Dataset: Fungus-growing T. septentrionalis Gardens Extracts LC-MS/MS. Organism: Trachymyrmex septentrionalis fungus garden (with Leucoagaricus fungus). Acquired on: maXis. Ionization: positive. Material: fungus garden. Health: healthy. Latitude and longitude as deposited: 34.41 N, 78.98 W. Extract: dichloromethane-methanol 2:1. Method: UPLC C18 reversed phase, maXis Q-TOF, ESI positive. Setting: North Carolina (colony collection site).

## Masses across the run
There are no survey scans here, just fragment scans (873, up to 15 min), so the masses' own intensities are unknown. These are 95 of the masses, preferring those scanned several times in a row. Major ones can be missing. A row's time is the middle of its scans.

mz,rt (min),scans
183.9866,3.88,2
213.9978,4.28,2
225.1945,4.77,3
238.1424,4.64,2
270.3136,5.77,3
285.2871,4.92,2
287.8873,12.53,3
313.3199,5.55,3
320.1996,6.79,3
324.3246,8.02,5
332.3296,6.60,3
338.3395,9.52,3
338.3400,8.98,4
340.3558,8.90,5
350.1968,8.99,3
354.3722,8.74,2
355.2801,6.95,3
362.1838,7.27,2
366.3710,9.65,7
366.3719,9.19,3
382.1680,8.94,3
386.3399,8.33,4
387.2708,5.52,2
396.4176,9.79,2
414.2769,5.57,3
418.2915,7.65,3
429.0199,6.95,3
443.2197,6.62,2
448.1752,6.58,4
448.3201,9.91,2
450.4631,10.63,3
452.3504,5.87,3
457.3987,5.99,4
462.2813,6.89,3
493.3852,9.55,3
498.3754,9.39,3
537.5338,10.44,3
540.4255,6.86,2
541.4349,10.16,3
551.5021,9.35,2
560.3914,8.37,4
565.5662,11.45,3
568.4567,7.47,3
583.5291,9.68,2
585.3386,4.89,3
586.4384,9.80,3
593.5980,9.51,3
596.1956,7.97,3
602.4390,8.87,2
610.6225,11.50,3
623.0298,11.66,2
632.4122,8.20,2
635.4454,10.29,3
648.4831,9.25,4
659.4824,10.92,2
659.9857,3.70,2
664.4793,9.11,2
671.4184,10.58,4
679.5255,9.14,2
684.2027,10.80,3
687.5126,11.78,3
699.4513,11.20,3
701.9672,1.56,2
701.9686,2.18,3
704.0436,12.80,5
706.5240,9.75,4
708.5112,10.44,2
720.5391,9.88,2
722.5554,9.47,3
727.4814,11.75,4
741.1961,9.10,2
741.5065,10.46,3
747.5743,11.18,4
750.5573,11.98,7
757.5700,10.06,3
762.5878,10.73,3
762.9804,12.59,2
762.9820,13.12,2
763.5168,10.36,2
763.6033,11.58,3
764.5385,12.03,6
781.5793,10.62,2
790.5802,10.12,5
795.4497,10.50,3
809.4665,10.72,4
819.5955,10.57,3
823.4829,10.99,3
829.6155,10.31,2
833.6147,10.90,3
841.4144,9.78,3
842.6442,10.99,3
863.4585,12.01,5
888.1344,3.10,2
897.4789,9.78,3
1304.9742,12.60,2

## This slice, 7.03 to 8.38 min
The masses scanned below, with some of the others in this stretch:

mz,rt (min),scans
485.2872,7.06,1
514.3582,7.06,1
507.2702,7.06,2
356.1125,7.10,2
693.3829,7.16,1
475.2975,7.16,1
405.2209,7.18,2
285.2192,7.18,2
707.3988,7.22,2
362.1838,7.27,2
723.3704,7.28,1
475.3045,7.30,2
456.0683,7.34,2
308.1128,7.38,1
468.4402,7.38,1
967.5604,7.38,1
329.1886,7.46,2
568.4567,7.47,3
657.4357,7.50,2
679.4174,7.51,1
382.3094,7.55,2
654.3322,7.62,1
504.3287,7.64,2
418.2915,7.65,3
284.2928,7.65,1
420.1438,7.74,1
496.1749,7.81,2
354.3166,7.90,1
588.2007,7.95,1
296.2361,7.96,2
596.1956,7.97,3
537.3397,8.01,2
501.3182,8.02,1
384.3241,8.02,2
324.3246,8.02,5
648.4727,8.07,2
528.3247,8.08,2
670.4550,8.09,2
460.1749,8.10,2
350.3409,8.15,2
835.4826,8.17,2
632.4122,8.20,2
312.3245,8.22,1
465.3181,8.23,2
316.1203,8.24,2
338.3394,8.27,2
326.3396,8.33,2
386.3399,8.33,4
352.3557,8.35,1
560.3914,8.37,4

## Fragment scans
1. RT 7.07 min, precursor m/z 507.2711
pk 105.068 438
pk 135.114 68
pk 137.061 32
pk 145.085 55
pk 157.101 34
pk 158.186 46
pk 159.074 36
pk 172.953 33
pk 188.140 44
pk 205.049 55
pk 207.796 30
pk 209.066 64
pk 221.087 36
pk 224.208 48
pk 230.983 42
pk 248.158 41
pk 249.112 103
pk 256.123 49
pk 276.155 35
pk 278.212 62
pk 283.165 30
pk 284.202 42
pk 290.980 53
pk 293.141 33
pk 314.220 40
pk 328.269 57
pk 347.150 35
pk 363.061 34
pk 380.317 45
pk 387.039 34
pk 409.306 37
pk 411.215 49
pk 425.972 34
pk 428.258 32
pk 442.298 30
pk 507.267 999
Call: Small ions: 157.101 C12H13+, 137.061 C8H9O2+.

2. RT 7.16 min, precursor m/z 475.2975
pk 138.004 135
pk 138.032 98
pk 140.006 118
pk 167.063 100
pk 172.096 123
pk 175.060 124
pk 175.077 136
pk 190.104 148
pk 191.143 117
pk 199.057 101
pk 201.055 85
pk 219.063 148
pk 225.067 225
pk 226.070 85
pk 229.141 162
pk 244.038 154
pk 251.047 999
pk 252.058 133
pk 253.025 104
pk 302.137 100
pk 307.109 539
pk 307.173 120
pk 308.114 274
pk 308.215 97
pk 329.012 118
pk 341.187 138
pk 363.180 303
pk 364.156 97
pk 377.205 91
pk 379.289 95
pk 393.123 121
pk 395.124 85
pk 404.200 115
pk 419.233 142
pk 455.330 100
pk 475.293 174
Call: Tentative composition C28H44O4P+.

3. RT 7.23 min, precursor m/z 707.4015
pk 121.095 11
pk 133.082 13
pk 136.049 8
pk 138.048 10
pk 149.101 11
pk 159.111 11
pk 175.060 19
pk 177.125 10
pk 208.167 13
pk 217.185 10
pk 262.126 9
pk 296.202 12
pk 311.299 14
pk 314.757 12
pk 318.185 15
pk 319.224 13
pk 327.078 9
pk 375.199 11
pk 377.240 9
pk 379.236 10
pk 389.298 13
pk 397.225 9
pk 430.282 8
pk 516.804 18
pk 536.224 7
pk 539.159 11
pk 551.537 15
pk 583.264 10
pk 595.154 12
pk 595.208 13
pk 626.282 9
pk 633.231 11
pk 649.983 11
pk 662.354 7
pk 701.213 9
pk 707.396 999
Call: Tentative composition C36H60NaO12+. This ion alone may not settle the call.

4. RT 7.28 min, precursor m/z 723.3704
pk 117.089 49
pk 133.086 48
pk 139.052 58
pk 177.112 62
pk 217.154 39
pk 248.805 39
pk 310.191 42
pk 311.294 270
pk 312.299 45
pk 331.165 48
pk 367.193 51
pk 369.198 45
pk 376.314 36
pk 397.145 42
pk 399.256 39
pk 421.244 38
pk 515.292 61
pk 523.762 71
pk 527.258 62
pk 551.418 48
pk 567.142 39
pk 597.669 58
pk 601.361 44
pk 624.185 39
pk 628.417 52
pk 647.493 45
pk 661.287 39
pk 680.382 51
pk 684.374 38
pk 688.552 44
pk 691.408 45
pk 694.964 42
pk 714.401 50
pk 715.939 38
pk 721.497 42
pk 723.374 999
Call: Tentative composition C36H60KO12+. This ion alone may not settle the call.

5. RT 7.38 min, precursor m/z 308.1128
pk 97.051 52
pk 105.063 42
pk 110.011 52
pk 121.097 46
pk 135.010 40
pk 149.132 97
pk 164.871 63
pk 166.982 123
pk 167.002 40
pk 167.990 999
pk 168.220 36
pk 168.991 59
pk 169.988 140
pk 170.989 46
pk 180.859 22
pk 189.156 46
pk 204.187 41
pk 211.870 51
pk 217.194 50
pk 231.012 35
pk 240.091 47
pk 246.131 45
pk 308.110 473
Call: Likely metal adduct ion. Confidence 0.52.

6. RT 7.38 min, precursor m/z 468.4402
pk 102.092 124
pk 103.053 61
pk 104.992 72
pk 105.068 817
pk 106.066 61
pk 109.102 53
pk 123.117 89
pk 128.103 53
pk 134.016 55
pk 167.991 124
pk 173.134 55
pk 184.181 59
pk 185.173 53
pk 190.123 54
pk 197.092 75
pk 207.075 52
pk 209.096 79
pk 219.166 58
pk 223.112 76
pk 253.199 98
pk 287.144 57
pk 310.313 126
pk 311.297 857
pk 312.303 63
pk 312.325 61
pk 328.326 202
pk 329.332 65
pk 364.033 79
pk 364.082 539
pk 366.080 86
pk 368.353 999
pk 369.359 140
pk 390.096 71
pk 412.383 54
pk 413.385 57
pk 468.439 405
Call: Tentative composition C29H58NO3+. Confidence 0.84.
Peak formulas, by exact mass: m/z 102.092 C5H12NO+; m/z 103.053 C8H7+; m/z 106.066 C7H8N+; m/z 109.102 C8H13+; m/z 123.117 C9H15+; m/z 310.313 C20H40NO+; m/z 311.297 C20H39O2+; m/z 312.325 C20H42NO+; m/z 368.353 C23H46NO2+; m/z 468.439 C29H58NO3+ (precursor)

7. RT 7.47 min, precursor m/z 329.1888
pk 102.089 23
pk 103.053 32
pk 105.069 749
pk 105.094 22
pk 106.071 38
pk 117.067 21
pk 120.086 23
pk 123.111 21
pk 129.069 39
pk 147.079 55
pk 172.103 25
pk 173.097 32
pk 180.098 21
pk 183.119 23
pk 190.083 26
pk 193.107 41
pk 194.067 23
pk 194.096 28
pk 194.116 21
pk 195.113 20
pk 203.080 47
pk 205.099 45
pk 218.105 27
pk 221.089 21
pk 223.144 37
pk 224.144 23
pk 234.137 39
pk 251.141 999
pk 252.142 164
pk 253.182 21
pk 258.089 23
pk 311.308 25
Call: Losses from the precursor: C6H6 to 251.141. Candidate ion formulas, none certain: C16H29N2O3S+, score 0.26.

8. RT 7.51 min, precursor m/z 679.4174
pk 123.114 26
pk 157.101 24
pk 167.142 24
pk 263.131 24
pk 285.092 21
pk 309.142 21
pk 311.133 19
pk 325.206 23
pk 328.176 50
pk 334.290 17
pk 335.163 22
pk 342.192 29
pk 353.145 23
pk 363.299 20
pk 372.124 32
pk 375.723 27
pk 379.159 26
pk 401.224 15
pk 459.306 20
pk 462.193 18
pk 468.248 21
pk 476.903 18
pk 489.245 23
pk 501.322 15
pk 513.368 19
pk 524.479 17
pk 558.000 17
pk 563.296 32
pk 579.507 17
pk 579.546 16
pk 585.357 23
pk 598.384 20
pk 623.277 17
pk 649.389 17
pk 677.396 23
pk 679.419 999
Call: The ion is C39H60NaO8+. This ion alone may not settle the call.

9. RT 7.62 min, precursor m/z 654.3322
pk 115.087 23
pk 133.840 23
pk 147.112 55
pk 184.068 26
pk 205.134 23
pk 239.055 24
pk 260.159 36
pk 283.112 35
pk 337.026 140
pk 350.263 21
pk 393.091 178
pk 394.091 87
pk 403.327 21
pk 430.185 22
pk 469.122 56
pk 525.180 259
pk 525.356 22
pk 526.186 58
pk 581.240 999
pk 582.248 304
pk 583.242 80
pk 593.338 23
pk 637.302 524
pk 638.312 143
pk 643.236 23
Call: Tentative composition C33H54NO8P2+. This spectrum alone may not be enough to confirm it. Confidence 0.52.
Peak formulas, by exact mass: m/z 393.091 C18H21NO5P2+•; m/z 525.180 C25H35O8P2+; m/z 581.240 C29H43O8P2+ loss of C4H11N; m/z 582.248 C29H44O8P2+•; m/z 637.302 C33H51O8P2+ loss of NH3; m/z 638.312 C33H52O8P2+•
Candidates for C33H50O8P2 [M+NH4]+, with the chance of each: CC(C)(C)c1ccc(OP2(=O)OCC3(CO2)COP(=O)(Oc2ccc(C(C)(C)C)cc2C(C)(C)C)OC3)c(C(C)(C)C)c1, p=0.25; something else, p=0.75

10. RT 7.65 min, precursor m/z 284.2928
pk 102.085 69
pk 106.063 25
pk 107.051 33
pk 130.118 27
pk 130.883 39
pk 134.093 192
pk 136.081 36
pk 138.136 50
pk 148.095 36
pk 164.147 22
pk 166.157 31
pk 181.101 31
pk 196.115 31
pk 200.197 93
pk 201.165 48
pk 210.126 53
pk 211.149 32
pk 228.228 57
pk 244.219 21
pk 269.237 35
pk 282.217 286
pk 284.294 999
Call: Tentative composition C18H38NO+. A better scan would help confirm this.

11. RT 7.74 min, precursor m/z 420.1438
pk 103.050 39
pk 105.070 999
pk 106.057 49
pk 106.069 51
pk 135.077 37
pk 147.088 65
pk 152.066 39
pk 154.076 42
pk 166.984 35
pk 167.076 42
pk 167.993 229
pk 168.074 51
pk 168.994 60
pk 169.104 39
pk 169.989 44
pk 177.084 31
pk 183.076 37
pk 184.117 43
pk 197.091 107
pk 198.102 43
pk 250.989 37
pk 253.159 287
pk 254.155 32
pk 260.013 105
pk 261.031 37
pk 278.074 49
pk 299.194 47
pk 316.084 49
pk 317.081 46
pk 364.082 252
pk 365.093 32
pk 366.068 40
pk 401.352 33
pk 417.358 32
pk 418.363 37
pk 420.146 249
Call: Losses from the precursor: C4H8 to 364.082. Small ions: 105.070 C8H9+. Candidate ion formulas, none certain: C16H26N3O8S+, score 0.09.

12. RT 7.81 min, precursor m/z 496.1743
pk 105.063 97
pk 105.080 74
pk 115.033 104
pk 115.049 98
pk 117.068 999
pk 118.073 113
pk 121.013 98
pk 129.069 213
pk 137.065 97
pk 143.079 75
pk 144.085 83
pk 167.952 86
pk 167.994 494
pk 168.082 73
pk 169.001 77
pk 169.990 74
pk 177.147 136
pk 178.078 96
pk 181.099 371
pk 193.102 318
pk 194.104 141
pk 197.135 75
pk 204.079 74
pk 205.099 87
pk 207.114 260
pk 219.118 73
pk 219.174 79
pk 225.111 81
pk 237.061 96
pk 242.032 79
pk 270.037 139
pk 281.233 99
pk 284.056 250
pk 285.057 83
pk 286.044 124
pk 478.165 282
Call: Losses from the precursor: H2O to 478.165. Small ions: 115.049 C4H7N2O2+.

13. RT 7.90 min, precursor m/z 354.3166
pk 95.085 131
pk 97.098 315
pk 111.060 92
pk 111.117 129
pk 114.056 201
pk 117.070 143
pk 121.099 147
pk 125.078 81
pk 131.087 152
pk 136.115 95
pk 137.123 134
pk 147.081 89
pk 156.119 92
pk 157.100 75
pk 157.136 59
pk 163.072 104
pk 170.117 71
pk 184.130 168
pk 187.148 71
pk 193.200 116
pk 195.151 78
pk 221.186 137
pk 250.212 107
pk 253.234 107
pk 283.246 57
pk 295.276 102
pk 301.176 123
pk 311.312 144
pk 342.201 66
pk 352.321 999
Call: Losses from the precursor: HNCO to 311.312. Small ions: 117.070 C9H9+, 111.117 C8H15+.

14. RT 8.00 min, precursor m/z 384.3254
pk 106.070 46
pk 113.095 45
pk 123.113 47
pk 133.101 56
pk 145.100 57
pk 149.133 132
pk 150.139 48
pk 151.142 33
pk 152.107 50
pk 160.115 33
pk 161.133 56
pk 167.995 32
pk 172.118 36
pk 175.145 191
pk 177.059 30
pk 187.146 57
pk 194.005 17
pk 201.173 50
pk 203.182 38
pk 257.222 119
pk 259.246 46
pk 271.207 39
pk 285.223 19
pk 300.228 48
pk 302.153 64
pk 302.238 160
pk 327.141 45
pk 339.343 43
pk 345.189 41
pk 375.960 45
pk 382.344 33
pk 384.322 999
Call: Small ions: 172.118 C6H14N5O+, 161.133 C12H17+, 149.133 C11H17+, 133.101 C10H13+.

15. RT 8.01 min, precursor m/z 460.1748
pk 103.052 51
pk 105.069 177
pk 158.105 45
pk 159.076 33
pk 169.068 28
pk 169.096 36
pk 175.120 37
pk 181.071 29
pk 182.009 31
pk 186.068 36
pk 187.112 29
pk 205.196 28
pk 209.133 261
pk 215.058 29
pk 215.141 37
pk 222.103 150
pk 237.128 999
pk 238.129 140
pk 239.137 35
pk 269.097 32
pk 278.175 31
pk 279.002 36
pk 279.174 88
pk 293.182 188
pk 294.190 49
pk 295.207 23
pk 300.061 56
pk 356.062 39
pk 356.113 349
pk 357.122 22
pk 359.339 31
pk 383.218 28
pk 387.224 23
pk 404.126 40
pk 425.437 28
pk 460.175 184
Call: Candidate ion formulas, none certain: C19H30N3O8S+, score 0.11.

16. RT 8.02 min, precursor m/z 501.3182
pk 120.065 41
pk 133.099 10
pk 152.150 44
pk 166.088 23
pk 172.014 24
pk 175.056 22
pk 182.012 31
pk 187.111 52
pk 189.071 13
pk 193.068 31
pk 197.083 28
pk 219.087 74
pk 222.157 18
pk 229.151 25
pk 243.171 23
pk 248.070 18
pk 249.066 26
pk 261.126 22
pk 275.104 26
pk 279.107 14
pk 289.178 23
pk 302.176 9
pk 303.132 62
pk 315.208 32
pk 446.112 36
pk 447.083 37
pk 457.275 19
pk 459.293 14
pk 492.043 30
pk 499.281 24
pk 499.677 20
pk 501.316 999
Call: Small ions: 166.088 C9H12NO2+, 120.065 C4H10NO3+.

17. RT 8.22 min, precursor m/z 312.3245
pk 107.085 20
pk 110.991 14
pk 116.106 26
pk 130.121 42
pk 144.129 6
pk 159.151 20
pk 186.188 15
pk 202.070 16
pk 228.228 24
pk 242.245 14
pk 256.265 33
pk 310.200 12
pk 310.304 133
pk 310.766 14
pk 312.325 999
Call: Tentative composition C20H42NO+. A better scan would help confirm this.

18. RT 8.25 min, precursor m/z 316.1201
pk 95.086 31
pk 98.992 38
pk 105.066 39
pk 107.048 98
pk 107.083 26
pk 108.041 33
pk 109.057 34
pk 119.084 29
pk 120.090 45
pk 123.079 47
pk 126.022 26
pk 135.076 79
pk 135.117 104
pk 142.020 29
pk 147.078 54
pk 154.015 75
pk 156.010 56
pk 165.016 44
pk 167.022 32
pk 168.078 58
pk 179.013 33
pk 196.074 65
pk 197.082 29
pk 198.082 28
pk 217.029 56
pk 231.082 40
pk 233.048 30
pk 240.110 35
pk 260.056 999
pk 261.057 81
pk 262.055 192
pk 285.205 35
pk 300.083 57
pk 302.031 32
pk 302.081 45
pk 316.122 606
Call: The ion is C17H19ClN3O+. A better scan would help confirm this.

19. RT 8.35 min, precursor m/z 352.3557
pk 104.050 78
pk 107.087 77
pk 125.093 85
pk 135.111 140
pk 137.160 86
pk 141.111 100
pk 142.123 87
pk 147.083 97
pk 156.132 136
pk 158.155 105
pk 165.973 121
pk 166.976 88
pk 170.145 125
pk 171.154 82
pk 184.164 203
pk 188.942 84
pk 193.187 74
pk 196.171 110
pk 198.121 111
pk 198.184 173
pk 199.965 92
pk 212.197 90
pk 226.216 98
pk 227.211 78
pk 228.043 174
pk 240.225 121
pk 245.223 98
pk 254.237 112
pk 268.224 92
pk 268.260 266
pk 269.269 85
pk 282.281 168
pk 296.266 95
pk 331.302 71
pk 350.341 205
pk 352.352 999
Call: Small ions: 104.050 C7H6N+.

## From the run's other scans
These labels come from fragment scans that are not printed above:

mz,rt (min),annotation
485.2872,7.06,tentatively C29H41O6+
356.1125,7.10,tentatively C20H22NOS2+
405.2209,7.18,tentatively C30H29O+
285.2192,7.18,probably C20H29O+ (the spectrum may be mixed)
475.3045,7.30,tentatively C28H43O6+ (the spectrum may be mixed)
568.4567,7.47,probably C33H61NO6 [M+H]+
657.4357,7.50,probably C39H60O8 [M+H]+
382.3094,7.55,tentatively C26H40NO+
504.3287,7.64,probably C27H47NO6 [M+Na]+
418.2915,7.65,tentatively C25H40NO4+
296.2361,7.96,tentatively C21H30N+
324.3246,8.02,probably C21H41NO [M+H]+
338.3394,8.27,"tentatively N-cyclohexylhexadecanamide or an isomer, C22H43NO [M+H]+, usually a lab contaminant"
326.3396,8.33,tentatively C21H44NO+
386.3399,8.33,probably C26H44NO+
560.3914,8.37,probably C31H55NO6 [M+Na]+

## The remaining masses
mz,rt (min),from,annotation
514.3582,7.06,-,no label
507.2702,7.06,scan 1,no label
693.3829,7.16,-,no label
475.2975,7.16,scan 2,tentatively C28H44O4P+
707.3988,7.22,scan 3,tentatively C36H60NaO12+
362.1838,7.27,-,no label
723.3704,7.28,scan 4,tentatively C36H60KO12+
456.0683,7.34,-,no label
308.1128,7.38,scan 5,probably a metal adduct ion
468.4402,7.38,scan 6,tentatively C29H58NO3+
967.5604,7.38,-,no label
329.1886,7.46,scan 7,no label
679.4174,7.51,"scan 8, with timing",probably [M+Na]+ of the molecule that gives 657.4357 (C39H60O8)
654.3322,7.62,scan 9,tentatively C33H54NO8P2+
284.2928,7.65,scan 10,tentatively C18H38NO+
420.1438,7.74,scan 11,no label
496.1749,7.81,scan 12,no label
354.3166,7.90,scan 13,no label
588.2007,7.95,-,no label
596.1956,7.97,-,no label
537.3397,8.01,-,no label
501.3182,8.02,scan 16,no label
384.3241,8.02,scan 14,no label
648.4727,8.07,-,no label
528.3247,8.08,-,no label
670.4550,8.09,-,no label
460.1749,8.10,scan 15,no label
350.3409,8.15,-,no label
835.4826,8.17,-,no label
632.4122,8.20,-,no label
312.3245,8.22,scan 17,tentatively C20H42NO+
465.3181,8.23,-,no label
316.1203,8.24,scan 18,probably C17H19ClN3O+
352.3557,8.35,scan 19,no label

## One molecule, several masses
- At 7.50 min, 2 masses probably come from one molecule, C39H60O8: 657.4357 [M+H]+ and 679.4174 [M+Na]+.